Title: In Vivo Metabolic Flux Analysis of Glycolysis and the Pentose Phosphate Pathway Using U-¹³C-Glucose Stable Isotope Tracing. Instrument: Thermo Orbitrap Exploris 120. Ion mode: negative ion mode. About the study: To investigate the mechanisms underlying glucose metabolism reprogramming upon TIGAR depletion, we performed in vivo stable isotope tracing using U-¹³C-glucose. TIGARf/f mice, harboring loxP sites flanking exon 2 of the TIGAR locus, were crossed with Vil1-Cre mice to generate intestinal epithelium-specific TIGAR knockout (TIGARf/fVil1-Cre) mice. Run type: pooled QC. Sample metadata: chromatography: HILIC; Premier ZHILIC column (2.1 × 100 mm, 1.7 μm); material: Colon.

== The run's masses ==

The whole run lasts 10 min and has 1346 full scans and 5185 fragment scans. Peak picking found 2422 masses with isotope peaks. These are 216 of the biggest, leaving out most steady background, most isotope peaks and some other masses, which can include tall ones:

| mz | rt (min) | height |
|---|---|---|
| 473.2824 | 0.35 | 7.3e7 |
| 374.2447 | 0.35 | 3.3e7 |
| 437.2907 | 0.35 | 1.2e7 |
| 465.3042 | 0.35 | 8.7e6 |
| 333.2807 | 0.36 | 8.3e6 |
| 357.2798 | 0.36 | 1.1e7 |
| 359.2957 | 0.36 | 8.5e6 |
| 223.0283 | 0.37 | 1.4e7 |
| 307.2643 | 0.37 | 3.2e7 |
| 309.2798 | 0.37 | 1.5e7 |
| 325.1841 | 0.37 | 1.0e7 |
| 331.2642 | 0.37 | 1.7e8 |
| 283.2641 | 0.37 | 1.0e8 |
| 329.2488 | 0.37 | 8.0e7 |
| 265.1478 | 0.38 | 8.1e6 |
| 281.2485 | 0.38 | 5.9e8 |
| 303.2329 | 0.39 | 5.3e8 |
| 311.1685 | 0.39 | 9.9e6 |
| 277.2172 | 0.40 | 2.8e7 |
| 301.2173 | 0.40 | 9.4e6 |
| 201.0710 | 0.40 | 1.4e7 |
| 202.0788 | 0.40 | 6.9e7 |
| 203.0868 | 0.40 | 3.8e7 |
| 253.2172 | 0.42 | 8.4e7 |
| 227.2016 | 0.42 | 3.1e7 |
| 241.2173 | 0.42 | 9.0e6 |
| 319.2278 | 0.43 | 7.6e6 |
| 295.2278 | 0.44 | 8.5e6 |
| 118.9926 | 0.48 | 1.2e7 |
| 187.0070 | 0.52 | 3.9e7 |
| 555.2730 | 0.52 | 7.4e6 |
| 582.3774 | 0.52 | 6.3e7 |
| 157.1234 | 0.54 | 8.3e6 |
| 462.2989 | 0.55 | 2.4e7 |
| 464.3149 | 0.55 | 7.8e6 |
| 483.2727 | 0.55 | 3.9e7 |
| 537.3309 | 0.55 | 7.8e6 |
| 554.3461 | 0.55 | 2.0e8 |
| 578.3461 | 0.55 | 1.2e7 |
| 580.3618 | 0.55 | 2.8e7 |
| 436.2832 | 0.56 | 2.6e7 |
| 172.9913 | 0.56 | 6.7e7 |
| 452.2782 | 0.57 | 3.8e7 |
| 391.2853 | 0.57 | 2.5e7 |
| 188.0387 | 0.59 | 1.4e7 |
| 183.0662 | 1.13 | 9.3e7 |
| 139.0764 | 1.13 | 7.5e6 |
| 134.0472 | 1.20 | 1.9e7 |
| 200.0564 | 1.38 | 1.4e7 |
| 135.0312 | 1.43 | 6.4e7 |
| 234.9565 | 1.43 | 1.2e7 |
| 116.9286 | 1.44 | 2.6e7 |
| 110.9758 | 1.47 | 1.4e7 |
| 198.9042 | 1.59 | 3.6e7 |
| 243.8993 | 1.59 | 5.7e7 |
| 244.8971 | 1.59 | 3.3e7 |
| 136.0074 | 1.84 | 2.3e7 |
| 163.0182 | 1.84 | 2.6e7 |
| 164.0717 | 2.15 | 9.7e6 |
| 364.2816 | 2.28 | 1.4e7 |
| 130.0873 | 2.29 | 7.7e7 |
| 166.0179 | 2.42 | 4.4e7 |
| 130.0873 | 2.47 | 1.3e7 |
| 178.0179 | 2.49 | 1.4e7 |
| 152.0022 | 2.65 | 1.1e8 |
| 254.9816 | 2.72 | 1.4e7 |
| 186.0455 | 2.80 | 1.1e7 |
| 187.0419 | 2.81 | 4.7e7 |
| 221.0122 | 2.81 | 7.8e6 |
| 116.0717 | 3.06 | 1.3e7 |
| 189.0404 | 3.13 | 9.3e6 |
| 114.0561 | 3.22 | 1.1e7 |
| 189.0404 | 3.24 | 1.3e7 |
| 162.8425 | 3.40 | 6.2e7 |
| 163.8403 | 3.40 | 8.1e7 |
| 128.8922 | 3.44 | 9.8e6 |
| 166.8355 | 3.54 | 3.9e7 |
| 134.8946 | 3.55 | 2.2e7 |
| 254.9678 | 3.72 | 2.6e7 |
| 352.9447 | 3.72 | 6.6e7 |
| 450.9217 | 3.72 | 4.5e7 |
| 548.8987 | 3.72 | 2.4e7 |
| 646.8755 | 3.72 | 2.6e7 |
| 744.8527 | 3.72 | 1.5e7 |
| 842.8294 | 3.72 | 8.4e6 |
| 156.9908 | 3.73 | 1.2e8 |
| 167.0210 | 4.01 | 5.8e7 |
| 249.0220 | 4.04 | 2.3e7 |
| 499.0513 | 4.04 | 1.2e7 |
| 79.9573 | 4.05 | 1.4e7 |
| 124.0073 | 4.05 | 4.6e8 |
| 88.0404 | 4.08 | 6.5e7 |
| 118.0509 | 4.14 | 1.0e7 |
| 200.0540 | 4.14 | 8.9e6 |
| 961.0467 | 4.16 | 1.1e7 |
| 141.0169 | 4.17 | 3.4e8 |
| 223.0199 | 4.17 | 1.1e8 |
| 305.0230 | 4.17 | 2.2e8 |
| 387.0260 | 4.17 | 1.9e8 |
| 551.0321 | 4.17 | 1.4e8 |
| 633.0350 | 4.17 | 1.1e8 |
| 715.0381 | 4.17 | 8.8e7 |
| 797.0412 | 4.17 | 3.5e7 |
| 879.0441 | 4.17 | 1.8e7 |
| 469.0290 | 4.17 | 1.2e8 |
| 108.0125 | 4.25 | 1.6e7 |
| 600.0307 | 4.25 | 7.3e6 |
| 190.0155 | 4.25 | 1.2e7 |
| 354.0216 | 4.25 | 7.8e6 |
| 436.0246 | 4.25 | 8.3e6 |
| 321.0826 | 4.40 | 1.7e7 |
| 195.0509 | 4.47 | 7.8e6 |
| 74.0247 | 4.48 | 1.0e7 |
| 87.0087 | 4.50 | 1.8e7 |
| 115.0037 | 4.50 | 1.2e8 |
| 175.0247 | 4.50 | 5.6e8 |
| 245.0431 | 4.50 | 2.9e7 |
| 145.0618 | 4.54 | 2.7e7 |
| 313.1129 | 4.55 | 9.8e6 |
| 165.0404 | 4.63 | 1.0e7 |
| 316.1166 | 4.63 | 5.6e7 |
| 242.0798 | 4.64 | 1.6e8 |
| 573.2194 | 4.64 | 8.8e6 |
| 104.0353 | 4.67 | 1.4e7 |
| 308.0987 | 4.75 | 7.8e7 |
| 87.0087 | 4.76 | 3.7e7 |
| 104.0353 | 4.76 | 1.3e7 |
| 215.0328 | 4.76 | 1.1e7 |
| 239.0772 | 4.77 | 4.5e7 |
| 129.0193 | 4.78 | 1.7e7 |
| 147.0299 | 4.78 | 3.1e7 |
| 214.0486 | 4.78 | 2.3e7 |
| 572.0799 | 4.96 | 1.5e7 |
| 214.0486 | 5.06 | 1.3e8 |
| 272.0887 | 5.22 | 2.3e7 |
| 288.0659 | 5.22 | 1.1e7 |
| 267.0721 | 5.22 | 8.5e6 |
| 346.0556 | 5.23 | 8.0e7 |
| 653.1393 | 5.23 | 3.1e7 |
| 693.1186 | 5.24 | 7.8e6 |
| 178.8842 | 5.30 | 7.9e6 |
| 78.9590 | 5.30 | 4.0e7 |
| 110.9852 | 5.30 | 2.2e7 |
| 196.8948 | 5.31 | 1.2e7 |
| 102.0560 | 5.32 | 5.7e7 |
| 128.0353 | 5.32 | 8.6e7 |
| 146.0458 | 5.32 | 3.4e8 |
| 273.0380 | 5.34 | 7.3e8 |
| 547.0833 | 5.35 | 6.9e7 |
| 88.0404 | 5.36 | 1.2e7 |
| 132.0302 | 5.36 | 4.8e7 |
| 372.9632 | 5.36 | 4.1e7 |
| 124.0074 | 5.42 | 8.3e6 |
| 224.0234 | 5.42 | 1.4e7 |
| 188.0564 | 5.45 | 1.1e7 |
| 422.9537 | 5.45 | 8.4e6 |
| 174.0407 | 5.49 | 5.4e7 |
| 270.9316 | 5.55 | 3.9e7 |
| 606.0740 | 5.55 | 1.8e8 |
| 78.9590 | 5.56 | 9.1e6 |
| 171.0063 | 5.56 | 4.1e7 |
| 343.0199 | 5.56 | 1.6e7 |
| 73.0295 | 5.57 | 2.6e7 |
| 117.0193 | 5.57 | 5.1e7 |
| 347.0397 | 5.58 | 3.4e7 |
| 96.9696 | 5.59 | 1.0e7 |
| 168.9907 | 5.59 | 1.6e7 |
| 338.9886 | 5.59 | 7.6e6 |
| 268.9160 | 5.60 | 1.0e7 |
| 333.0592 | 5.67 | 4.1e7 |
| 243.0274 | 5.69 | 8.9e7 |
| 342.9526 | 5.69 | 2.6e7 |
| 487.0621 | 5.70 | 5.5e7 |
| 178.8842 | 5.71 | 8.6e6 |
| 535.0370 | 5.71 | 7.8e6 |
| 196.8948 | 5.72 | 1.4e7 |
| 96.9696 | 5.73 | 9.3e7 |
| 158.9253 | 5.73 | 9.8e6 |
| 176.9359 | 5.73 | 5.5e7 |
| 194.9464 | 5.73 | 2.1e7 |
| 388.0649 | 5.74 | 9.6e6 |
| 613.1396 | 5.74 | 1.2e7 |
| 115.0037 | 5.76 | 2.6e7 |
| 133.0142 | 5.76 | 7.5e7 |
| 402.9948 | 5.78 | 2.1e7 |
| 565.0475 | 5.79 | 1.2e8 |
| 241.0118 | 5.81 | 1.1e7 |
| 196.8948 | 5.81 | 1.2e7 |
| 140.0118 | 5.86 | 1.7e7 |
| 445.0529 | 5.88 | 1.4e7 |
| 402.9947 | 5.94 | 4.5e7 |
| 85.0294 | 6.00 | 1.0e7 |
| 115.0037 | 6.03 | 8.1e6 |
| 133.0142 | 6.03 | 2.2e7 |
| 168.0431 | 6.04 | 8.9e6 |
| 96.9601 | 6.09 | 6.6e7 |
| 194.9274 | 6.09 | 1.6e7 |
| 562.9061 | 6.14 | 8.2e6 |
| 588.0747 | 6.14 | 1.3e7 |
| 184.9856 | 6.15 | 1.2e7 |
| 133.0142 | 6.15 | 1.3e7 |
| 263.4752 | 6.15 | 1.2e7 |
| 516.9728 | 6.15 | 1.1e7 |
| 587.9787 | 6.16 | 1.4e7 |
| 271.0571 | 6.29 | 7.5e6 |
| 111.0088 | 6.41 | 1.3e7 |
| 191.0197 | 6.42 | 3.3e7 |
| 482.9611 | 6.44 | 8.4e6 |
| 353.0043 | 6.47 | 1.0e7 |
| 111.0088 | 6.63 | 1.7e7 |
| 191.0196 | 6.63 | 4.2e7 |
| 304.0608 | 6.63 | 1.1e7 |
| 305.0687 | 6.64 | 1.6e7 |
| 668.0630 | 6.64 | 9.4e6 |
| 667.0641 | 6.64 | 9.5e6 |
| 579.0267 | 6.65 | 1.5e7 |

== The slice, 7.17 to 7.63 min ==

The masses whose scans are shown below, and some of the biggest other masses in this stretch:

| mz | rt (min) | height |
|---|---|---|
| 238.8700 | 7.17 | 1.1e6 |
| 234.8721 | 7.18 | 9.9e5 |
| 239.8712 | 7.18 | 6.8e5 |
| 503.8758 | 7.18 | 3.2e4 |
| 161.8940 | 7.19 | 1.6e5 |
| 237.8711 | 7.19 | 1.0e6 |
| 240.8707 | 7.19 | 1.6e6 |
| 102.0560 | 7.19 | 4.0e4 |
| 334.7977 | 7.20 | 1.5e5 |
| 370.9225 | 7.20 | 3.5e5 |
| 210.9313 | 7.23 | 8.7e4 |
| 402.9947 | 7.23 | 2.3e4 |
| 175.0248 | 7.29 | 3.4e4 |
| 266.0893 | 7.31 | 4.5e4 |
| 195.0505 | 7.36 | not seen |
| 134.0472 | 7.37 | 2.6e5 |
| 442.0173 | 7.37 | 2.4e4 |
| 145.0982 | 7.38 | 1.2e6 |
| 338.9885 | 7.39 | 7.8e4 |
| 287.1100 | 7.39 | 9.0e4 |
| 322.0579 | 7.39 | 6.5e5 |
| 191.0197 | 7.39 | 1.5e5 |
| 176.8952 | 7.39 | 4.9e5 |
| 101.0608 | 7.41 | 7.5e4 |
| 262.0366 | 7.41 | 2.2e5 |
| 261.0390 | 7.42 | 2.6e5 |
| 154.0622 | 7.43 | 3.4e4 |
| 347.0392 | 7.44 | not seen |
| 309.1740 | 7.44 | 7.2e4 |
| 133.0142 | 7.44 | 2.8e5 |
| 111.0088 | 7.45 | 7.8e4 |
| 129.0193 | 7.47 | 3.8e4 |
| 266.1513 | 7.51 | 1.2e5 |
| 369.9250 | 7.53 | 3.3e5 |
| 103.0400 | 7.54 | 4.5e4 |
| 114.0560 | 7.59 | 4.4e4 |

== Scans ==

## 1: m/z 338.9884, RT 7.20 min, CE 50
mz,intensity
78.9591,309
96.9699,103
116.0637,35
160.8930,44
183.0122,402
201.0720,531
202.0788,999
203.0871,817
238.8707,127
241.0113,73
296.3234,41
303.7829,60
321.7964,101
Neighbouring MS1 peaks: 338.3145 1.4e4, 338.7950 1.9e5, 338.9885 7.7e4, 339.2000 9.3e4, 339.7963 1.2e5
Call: Ion formula probably C6H13O12P2-. Some main peaks are unassigned, so the spectrum may be mixed. The spectrum may be mixed.

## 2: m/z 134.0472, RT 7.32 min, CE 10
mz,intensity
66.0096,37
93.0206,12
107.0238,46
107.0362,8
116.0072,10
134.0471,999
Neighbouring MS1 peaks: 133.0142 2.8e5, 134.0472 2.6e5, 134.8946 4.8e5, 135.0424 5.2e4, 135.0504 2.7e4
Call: Ion formula C5H4N5-; adduct and structure open.
Peak formulas, by exact mass:
107.0362 C4H3N4- loss of HCN
134.0471 precursor

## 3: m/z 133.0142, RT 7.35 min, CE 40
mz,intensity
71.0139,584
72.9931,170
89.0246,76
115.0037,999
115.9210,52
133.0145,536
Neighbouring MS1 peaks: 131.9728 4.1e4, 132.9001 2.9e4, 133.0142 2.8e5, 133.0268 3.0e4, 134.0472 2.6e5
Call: Ion formula C4H5O5-; adduct and structure open. Class: Hydroxy acids and derivatives.
Peak formulas, by exact mass:
71.0139 C3H3O2- loss of CH2O3
72.9931 C2HO3- loss of C2H4O2
89.0246 C3H5O3- loss of CO2
115.0037 C4H3O4- loss of H2O
133.0145 precursor

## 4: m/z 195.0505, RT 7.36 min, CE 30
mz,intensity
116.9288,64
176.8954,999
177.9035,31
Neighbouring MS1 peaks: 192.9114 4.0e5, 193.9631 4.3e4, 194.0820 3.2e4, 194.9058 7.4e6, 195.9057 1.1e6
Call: Ion formula probably C6H11O7-.

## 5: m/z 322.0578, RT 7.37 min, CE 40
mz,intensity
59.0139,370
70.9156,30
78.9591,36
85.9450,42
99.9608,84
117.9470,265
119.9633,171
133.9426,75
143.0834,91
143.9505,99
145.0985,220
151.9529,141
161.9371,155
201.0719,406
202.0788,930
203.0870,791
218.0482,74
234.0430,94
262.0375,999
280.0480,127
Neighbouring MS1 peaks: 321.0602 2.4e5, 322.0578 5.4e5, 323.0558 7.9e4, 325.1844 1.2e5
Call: Precursor loses C2H2O to 280.0480, C2H4O2 to 262.0375. Low-mass fragments fit 145.0985 C6H13N2O2-, 59.0139 C2H3O2-.

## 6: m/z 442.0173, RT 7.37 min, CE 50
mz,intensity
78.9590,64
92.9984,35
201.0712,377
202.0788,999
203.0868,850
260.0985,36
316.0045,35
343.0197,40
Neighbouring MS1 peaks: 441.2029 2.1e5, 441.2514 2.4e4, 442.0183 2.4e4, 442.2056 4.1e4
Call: Probably not a sample metabolite as such: copper adduct ion, CuC14H19O12-. The spectrum may be mixed.

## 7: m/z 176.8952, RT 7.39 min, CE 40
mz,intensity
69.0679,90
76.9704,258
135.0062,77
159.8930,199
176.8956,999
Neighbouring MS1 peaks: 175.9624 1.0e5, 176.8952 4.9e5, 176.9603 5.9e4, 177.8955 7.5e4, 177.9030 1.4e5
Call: Likely inorganic or metal-containing ion.

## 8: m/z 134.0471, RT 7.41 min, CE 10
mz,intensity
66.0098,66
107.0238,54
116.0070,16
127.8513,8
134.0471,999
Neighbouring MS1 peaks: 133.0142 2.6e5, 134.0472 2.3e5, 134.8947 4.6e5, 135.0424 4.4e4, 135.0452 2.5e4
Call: Ion formula C5H4N5-; adduct and structure open.

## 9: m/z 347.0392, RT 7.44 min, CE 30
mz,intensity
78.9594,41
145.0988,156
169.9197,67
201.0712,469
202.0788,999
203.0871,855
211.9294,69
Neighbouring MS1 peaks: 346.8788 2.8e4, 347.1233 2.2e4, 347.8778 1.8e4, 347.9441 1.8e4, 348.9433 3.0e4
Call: Low-mass fragments fit 145.0988 C6H13N2O2-. Formula candidates: C16H16BrN2O2- 0.31; C17H12FO5S- 0.25.

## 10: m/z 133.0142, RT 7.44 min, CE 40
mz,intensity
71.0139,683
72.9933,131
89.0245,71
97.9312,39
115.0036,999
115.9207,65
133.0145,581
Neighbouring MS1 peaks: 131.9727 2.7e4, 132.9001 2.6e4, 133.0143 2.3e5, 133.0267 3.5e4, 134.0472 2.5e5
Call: Ion formula C4H5O5-; adduct and structure open. Class: Hydroxy acids and derivatives.
Peak formulas, by exact mass:
71.0139 C3H3O2- loss of CH2O3
72.9933 C2HO3- loss of C2H4O2
89.0245 C3H5O3- loss of CO2
115.0036 C4H3O4- loss of H2O
133.0145 precursor

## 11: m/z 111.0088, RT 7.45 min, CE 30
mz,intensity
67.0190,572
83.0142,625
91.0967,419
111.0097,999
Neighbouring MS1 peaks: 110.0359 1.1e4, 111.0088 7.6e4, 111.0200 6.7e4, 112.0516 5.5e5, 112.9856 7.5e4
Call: Ion formula C5H3O3-; adduct and structure open. May be an in-source fragment.
Peak formulas, by exact mass:
67.0190 C4H3O- loss of CO2
83.0142 C4H3O2- loss of CO
111.0097 precursor

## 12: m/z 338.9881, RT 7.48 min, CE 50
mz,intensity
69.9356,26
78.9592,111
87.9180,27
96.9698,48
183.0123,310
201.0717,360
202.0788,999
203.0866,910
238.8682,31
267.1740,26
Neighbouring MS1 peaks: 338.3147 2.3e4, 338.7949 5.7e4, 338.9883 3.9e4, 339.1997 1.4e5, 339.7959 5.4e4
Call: Ion formula probably C6H13O12P2-. Some main peaks are unassigned, so the spectrum may be mixed. The spectrum may be mixed.

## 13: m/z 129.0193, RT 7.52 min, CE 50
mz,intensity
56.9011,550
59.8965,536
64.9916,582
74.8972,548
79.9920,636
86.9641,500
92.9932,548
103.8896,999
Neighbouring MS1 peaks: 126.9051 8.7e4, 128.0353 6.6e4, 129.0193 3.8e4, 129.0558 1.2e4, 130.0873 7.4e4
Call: Ion formula probably C5H5O4-. Some main peaks are unassigned, so the spectrum may be mixed.

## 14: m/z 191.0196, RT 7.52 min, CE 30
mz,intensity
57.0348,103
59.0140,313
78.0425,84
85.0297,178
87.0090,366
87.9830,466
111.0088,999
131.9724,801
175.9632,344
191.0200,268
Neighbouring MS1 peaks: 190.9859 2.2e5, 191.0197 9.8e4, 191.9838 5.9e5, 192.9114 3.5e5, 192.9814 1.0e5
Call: Tentatively Citric acid, O=C(O)CC(O)(CC(=O)O)C(=O)O or a related isomer (C6H8O7, [M-H]-). Class: Carboxylic acids and derivatives. The spectrum may be mixed.
Possible structures for C6H8O7 [M-H]- (probability):
Citric acid, O=C(O)CC(O)(CC(=O)O)C(=O)O 39%
2-(1-hydroperoxyethenyl)-2-hydroxybutanedioic acid, C=C(OO)C(O)(CC(=O)O)C(=O)O 7%
2-[(3R)-3,5,5-trihydroxy-2-oxooxolan-3-yl]acetic acid, O=C(O)CC1(O)CC(O)(O)OC1=O 5%
2-(dioxiran-3-ylmethyl)-2-hydroxybutanedioic acid, O=C(O)CC(O)(CC1OO1)C(=O)O 4%
not listed 45%
Peak formulas, by exact mass:
57.0348 C3H5O-
59.0140 C2H3O2-
85.0297 C4H5O2-
87.0090 C3H3O3-
111.0088 C5H3O3- loss of CH4O4
191.0200 precursor

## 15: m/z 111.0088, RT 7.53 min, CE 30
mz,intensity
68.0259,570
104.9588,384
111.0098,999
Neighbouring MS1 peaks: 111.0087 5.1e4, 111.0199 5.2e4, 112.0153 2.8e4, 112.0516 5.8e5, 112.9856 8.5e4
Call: Ion formula C5H3O3-; adduct and structure open. A better scan would help confirm this. The spectrum may be mixed.

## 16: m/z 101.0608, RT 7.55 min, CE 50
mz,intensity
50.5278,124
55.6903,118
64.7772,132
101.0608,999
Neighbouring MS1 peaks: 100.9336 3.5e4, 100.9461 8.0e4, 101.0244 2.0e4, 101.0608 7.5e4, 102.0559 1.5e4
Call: Ion formula C5H9O2-; adduct and structure open. A better scan would help confirm this. The spectrum may be mixed.

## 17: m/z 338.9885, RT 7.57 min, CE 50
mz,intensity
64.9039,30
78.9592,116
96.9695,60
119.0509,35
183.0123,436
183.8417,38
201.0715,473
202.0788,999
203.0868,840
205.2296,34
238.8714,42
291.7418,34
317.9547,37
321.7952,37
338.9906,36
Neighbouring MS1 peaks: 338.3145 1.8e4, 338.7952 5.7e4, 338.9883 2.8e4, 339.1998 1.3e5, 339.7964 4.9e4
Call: Ion formula probably C6H13O12P2-. Some main peaks are unassigned, so the spectrum may be mixed. The spectrum may be mixed.

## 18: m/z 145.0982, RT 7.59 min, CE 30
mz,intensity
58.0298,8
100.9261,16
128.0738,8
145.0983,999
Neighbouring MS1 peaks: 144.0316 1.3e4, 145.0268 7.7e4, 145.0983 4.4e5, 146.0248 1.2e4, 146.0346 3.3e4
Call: Ion formula probably C6H13N2O2-.

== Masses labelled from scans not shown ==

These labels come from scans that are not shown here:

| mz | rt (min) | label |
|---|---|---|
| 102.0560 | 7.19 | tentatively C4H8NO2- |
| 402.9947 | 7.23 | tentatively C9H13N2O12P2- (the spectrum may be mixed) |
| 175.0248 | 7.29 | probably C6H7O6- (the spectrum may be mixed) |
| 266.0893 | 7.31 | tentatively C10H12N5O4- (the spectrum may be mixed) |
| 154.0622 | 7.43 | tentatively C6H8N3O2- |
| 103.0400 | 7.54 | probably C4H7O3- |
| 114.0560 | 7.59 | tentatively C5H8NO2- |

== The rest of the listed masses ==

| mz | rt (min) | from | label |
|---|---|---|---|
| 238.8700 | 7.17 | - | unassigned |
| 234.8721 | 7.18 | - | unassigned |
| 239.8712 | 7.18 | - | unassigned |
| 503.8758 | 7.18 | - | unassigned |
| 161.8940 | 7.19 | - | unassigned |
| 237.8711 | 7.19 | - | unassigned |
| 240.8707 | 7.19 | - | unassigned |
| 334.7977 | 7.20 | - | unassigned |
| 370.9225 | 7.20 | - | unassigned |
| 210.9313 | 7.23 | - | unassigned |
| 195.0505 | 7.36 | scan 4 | tentatively C6H11O7- (not in the survey scan, so doubtful) |
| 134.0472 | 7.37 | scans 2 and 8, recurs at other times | C5H4N5- (perhaps background, or a peak's tail) |
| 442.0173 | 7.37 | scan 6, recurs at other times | probably a copper adduct ion (perhaps background, or a peak's tail) |
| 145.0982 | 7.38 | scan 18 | tentatively C6H13N2O2- |
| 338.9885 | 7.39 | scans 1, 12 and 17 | tentatively C6H13O12P2- (the spectrum may be mixed) |
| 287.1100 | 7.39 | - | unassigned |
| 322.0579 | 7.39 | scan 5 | unassigned |
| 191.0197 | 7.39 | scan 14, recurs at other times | tentatively Citric acid or an isomer, C6H8O7 [M-H]- (the spectrum may be mixed) (perhaps background, or a peak's tail) |
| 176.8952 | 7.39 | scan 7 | probably an inorganic or metal-containing ion |
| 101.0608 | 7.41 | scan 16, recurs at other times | probably C5H9O2- (the spectrum may be mixed) (perhaps background, or a peak's tail) |
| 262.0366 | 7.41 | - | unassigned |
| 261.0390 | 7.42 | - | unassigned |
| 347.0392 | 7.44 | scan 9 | unassigned |
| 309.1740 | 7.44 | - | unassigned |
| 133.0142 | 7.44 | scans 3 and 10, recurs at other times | C4H5O5- (perhaps background, or a peak's tail) |
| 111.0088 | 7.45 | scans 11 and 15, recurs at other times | C5H3O3- (perhaps background, or a peak's tail) |
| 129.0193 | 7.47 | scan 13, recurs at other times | tentatively C5H5O4- (the spectrum may be mixed) (perhaps background, or a peak's tail) |
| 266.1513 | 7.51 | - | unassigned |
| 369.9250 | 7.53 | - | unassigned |